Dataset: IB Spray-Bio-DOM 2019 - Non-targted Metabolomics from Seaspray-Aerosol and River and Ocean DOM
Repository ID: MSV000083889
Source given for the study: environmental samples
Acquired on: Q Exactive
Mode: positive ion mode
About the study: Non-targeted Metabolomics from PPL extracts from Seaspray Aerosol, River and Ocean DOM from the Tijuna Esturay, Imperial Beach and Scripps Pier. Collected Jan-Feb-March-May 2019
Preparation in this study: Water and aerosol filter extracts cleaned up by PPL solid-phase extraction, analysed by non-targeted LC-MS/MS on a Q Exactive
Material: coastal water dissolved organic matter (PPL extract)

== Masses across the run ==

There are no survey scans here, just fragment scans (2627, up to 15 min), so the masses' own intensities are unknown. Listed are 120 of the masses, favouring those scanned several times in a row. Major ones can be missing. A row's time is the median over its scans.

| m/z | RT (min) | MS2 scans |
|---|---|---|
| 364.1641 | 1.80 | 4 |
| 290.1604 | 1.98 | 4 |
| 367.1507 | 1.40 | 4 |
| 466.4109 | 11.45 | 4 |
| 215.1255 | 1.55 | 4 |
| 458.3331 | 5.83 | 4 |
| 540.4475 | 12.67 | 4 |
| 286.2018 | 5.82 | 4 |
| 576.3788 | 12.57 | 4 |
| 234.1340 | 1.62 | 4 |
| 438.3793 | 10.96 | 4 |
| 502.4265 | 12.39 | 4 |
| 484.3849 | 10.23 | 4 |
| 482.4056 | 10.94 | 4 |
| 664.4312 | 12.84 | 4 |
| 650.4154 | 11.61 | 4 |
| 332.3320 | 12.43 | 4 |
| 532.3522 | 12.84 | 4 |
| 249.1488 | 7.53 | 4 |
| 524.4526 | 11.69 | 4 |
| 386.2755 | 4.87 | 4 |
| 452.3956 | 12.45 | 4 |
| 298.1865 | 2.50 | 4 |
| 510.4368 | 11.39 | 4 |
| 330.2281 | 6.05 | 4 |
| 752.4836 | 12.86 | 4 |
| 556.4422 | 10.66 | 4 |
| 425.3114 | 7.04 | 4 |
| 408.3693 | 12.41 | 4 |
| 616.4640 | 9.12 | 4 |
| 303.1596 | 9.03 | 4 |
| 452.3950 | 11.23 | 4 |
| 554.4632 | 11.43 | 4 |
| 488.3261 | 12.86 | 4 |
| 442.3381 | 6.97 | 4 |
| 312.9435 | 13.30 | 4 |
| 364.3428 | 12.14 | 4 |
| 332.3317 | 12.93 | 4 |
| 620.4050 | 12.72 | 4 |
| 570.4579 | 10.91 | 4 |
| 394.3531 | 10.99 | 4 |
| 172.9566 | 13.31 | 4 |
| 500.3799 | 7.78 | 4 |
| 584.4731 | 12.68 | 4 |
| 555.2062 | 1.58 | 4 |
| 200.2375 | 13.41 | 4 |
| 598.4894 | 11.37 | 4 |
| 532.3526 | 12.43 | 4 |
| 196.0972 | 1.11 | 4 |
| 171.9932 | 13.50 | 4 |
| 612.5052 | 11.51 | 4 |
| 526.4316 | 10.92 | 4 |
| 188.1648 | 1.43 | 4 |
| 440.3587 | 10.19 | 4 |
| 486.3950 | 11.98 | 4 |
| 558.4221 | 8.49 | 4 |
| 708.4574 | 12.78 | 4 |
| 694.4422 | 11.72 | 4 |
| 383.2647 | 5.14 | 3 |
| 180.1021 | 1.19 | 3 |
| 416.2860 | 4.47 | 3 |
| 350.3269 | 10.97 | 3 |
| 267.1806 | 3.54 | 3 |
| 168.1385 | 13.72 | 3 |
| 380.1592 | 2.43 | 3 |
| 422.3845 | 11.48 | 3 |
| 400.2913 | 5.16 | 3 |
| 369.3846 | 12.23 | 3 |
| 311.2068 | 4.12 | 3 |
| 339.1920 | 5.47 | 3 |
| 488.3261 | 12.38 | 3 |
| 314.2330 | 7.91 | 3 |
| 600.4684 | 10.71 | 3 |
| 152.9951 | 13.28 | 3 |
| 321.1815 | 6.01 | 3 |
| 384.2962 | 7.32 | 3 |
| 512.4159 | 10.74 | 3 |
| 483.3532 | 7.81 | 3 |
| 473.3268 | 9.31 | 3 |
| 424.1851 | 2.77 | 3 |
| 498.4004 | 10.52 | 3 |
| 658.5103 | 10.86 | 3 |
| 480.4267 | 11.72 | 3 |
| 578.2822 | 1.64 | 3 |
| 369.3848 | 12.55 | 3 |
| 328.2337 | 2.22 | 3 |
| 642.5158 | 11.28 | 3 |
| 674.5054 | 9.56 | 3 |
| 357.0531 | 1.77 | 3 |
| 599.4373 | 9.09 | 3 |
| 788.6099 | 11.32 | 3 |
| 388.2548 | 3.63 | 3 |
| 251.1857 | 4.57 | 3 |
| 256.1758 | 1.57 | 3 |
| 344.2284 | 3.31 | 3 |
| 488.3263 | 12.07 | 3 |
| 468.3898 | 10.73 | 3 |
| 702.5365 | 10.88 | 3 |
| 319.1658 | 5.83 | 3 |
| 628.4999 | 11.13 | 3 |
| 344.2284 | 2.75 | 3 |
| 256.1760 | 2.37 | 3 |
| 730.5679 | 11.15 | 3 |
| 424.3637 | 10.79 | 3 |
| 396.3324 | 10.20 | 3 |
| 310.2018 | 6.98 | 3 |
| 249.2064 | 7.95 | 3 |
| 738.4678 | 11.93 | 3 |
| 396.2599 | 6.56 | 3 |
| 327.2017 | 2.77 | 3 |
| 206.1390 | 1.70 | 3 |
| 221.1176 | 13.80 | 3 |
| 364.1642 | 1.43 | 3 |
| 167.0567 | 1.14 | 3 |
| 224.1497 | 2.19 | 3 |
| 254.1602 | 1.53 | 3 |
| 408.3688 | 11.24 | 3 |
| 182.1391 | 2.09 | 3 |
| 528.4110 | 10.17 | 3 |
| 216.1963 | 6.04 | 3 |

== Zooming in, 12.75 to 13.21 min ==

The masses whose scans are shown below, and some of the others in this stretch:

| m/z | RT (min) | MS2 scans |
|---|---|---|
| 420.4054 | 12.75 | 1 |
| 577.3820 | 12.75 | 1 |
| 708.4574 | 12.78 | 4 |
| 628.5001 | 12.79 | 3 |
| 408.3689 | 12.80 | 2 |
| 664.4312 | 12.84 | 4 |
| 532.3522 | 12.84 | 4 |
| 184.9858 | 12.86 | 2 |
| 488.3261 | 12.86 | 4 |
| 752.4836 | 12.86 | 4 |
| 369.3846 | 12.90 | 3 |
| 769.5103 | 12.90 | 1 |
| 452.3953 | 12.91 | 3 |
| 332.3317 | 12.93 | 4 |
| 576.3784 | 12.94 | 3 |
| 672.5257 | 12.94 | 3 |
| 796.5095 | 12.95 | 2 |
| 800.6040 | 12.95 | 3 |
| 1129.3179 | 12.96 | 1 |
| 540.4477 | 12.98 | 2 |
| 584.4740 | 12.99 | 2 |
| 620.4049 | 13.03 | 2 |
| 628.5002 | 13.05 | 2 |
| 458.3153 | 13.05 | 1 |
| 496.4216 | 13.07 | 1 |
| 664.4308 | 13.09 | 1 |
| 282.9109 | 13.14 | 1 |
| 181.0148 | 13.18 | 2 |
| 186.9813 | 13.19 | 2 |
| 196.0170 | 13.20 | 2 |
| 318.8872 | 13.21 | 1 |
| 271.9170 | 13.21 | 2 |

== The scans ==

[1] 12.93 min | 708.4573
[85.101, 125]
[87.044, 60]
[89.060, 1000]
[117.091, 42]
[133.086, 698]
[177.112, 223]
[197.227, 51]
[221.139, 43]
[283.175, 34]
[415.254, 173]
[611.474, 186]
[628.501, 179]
Ion C32H70NO13S+, likely [M+NH4]+ of C32H66O13S; structure open. Estimated probability 0.85. Class: Organic sulfuric acids and derivatives.
Peaks:
- m/z 611.474 C32H67O10+ (H3NO3S lost)
- m/z 415.254 C18H39O10+
- m/z 221.139 C10H21O5+
- m/z 197.227 C14H29+
- m/z 177.112 C8H17O4+
- m/z 117.091 C6H13O2+
- m/z 89.060 C4H9O2+
- m/z 87.044 C4H7O2+
- m/z 85.101 C6H13+
Candidates for C32H66O13S [M+NH4]+, with the chance of each:
- CCCCCCCCCCCCCCOCCOCCOCCOCCOCCOCCOCCOCCOCCOS(=O)(=O)O: 0.50
- other: 0.50

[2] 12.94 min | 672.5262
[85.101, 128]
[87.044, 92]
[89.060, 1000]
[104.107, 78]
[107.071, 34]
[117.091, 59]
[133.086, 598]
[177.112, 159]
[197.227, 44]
Ion C34H74NO11+, likely [M+NH4]+ of C34H70O11; structure open. Estimated probability 0.89. Class: Organooxygen compounds.
Peaks:
- m/z 197.227 C14H29+
- m/z 177.112 C8H17O4+
- m/z 117.091 C6H13O2+
- m/z 89.060 C4H9O2+
- m/z 87.044 C4H7O2+
- m/z 85.101 C6H13+
Candidates for C34H70O11 [M+NH4]+, with the chance of each:
- CCCCCCCCCCCCCCOCCOCCOCCOCCOCCOCCOCCOCCOCCOCCO: 0.28
- CCCCCCCCCCCCC(C)OCCOCCOCCOCCOCCOCCOCCOCCOCCOCCO (in silico): 0.05
- other: 0.67

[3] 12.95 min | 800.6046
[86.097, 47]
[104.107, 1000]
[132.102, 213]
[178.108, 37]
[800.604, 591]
Ion formula probably C48H82NO8+.
Peaks:
- m/z 800.604 C48H82NO8+ precursor
- m/z 132.102 C6H14NO2+
- m/z 104.107 C5H14NO+
- m/z 86.097 C5H12N+

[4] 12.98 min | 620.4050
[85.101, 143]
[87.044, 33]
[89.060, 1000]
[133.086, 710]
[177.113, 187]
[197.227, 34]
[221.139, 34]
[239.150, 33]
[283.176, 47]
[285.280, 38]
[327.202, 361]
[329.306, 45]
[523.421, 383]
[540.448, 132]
[M+NH4]+ of C28H58O11S; probably CCCCCCCCCCCCCCOCCOCCOCCOCCOCCOCCOCCOS(=O)(=O)O or a near isomer. Estimated probability 0.72.
Peaks:
- m/z 523.421 C28H59O8+ (H3NO3S lost)
- m/z 329.306 C20H41O3+
- m/z 327.202 C14H31O8+
- m/z 283.176 C12H27O7+
- m/z 177.113 C8H17O4+
- m/z 89.060 C4H9O2+
- m/z 85.101 C6H13+

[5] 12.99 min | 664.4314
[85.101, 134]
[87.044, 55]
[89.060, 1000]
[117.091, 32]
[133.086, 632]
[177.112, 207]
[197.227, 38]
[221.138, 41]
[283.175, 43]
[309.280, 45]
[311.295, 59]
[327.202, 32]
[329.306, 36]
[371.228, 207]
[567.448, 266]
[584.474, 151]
[M+NH4]+ of C30H62O12S; a weak lead is CCCCCCCCCCCCCCOCCOCCOCCOCCOCCOCCOCCOCCOS(=O)(=O)O or something close to it. Estimated probability 0.69. Class: Organic sulfuric acids and derivatives.
Peaks:
- m/z 567.448 C30H63O9+ (H3NO3S lost)
- m/z 371.228 C16H35O9+
- m/z 311.295 C20H39O2+
- m/z 309.280 C20H37O2+
- m/z 283.175 C12H27O7+
- m/z 221.138 C10H21O5+
- m/z 177.112 C8H17O4+
- m/z 89.060 C4H9O2+
- m/z 87.044 C4H7O2+
- m/z 85.101 C6H13+

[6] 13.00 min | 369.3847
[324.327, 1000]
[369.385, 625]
[M+H]+ of C23H48N2O; probably Stearamidopropyl dimethylamine, CCCCCCCCCCCCCCCCCC(=O)NCCCN(C)C or a near isomer. Estimated probability 0.81. Class: Fatty Acyls.
Peaks:
- m/z 369.385 C23H49N2O+ precursor
- m/z 324.327 C21H42NO+ (C2H7N lost)

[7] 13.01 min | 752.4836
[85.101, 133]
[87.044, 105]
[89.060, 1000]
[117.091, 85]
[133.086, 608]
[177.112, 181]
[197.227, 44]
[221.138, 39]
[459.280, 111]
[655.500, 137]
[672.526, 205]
[M+NH4]+ of C34H70O14S; a weak lead is CCCCCCCCCCCCCCOCCOCCOCCOCCOCCOCCOCCOCCOCCOCCOS(=O)(=O)O or something close to it. Estimated probability 0.57.
Peaks:
- m/z 655.500 C34H71O11+ (H3NO3S lost)
- m/z 459.280 C20H43O11+
- m/z 197.227 C14H29+
- m/z 177.112 C8H17O4+
- m/z 117.091 C6H13O2+
- m/z 89.060 C4H9O2+
- m/z 87.044 C4H7O2+
- m/z 85.101 C6H13+

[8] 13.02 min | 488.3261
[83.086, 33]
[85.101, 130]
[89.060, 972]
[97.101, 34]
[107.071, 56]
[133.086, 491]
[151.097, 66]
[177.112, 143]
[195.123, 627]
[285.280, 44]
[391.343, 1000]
[M+NH4]+ of C22H46O8S; probably CCCCCCCCCCCCCCOCCOCCOCCOCCOS(=O)(=O)O or a near isomer. Estimated probability 0.74. Class: Organic sulfuric acids and derivatives.
Peaks:
- m/z 391.343 C22H47O5+ (H3NO3S lost)
- m/z 285.280 C18H37O2+
- m/z 195.123 C8H19O5+
- m/z 177.112 C8H17O4+
- m/z 151.097 C6H15O4+
- m/z 107.071 C4H11O3+
- m/z 89.060 C4H9O2+
- m/z 85.101 C6H13+

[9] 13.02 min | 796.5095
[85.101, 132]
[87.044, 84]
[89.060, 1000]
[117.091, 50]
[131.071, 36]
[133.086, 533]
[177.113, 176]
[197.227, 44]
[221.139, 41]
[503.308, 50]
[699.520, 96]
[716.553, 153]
[M+NH4]+ of C36H74O15S; a weak lead is CCCCCCCCCCCCCCOCCOCCOCCOCCOCCOCCOCCOCCOCCOCCOCCOS(=O)(=O)O or something close to it. Estimated probability 0.56.
Peaks:
- m/z 503.308 C22H47O12+
- m/z 221.139 C10H21O5+
- m/z 197.227 C14H29+
- m/z 177.113 C8H17O4+
- m/z 117.091 C6H13O2+
- m/z 89.060 C4H9O2+
- m/z 87.044 C4H7O2+
- m/z 85.101 C6H13+

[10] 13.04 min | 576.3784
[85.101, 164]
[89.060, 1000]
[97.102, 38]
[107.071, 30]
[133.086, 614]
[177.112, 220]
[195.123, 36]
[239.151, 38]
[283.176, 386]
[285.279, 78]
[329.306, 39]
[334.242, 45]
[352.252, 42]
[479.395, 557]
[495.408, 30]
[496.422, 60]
[M+NH4]+ of C26H54O10S; a weak lead is CCCCCCCCCCCCCCOCCOCCOCCOCCOCCOCCOS(=O)(=O)O or something close to it. Estimated probability 0.53. Class: Organic sulfuric acids and derivatives.
Peaks:
- m/z 479.395 C26H55O7+ (H3NO3S lost)
- m/z 352.252 C17H38NO4S+
- m/z 285.279 C18H37O2+
- m/z 283.176 C12H27O7+
- m/z 177.112 C8H17O4+
- m/z 89.060 C4H9O2+
- m/z 85.101 C6H13+

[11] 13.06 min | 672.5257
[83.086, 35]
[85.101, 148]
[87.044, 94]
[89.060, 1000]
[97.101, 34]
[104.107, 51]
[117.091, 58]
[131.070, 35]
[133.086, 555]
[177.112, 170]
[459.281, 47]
Ion C34H74NO11+, likely [M+NH4]+ of C34H70O11; structure open. Estimated probability 0.90. Class: Organooxygen compounds.
Peaks:
- m/z 459.281 C20H43O11+
- m/z 177.112 C8H17O4+
- m/z 117.091 C6H13O2+
- m/z 89.060 C4H9O2+
- m/z 87.044 C4H7O2+
- m/z 85.101 C6H13+
Candidates for C34H70O11 [M+NH4]+, with the chance of each:
- CCCCCCCCCCCCCCOCCOCCOCCOCCOCCOCCOCCOCCOCCOCCO: 0.28
- CCCCCCCCCCCCC(C)OCCOCCOCCOCCOCCOCCOCCOCCOCCOCCO (in silico): 0.05
- other: 0.67

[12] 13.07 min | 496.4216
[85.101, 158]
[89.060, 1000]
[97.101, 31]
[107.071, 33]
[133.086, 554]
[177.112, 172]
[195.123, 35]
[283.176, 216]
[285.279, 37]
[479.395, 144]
Ion C26H58NO7+, likely [M+NH4]+ of C26H54O7; structure open. Estimated probability 0.89.
Peaks:
- m/z 479.395 C26H55O7+ (NH3 lost)
- m/z 283.176 C12H27O7+
- m/z 85.101 C6H13+

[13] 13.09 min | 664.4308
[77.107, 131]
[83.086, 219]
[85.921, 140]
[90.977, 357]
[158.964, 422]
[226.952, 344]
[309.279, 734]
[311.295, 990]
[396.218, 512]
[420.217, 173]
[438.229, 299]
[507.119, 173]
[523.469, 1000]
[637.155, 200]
Composition C30H66NO12S+; not identified further. This scan alone may not settle the call.

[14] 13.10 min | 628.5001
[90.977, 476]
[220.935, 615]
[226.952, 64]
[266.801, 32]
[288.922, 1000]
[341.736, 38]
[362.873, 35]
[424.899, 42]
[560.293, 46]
Ion formula probably C32H70NO10+. This scan alone may not settle the call. Some main peaks are unassigned, so the spectrum may be mixed.

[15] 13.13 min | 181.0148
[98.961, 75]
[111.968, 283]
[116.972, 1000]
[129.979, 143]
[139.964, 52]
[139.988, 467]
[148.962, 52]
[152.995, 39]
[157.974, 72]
Likely inorganic or metal-containing ion. Estimated probability 0.80.

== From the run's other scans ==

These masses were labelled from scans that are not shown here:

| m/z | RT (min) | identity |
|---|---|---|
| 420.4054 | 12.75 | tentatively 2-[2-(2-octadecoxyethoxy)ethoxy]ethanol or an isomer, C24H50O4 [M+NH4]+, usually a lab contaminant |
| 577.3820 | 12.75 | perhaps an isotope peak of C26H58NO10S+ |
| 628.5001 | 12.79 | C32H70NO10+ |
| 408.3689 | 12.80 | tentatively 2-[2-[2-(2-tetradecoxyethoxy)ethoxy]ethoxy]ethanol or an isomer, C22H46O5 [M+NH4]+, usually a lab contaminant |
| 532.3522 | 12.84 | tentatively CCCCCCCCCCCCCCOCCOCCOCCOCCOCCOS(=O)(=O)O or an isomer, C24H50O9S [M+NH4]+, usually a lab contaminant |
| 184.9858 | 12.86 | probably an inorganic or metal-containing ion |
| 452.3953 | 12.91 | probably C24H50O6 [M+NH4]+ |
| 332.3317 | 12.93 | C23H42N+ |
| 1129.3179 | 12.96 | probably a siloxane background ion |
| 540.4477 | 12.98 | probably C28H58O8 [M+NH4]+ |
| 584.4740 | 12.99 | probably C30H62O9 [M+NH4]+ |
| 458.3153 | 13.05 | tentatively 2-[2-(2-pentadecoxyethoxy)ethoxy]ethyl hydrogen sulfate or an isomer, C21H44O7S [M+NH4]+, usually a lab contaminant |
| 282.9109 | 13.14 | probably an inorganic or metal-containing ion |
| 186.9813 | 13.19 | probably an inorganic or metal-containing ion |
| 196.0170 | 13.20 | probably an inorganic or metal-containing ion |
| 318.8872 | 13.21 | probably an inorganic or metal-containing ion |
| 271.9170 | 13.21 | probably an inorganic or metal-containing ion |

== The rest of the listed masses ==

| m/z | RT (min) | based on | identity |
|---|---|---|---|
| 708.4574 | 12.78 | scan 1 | probably C32H66O13S [M+NH4]+, in a PEG-type series, so probably a contaminant |
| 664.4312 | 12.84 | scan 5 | tentatively CCCCCCCCCCCCCCOCCOCCOCCOCCOCCOCCOCCOCCOS(=O)(=O)O or an isomer, C30H62O12S [M+NH4]+, usually a lab contaminant |
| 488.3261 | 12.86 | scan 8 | likely CCCCCCCCCCCCCCOCCOCCOCCOCCOS(=O)(=O)O or an isomer, C22H46O8S [M+NH4]+, usually a lab contaminant |
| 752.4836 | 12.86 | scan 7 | tentatively CCCCCCCCCCCCCCOCCOCCOCCOCCOCCOCCOCCOCCOCCOCCOS(=O)(=O)O or an isomer, C34H70O14S [M+NH4]+, usually a lab contaminant |
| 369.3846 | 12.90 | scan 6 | likely Stearamidopropyl dimethylamine or an isomer, C23H48N2O [M+H]+, usually a lab contaminant |
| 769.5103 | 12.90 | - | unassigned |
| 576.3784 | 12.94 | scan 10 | tentatively CCCCCCCCCCCCCCOCCOCCOCCOCCOCCOCCOS(=O)(=O)O or an isomer, C26H54O10S [M+NH4]+, usually a lab contaminant |
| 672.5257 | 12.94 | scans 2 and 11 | probably C34H70O11 [M+NH4]+ |
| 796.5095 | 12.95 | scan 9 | tentatively CCCCCCCCCCCCCCOCCOCCOCCOCCOCCOCCOCCOCCOCCOCCOCCOS(=O)(=O)O or an isomer, C36H74O15S [M+NH4]+, usually a lab contaminant |
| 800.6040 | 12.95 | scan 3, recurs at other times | tentatively C48H82NO8+ (perhaps background, or a peak's tail) |
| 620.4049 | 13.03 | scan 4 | likely CCCCCCCCCCCCCCOCCOCCOCCOCCOCCOCCOCCOS(=O)(=O)O or an isomer, C28H58O11S [M+NH4]+, usually a lab contaminant |
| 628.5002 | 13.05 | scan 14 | tentatively C32H70NO10+ (the spectrum may be mixed) |
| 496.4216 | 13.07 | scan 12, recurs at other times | probably C26H54O7 [M+NH4]+ (perhaps background, or a peak's tail) |
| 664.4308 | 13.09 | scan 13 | probably C30H66NO12S+, in a PEG-type series, so probably a contaminant |
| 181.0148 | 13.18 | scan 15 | probably an inorganic or metal-containing ion |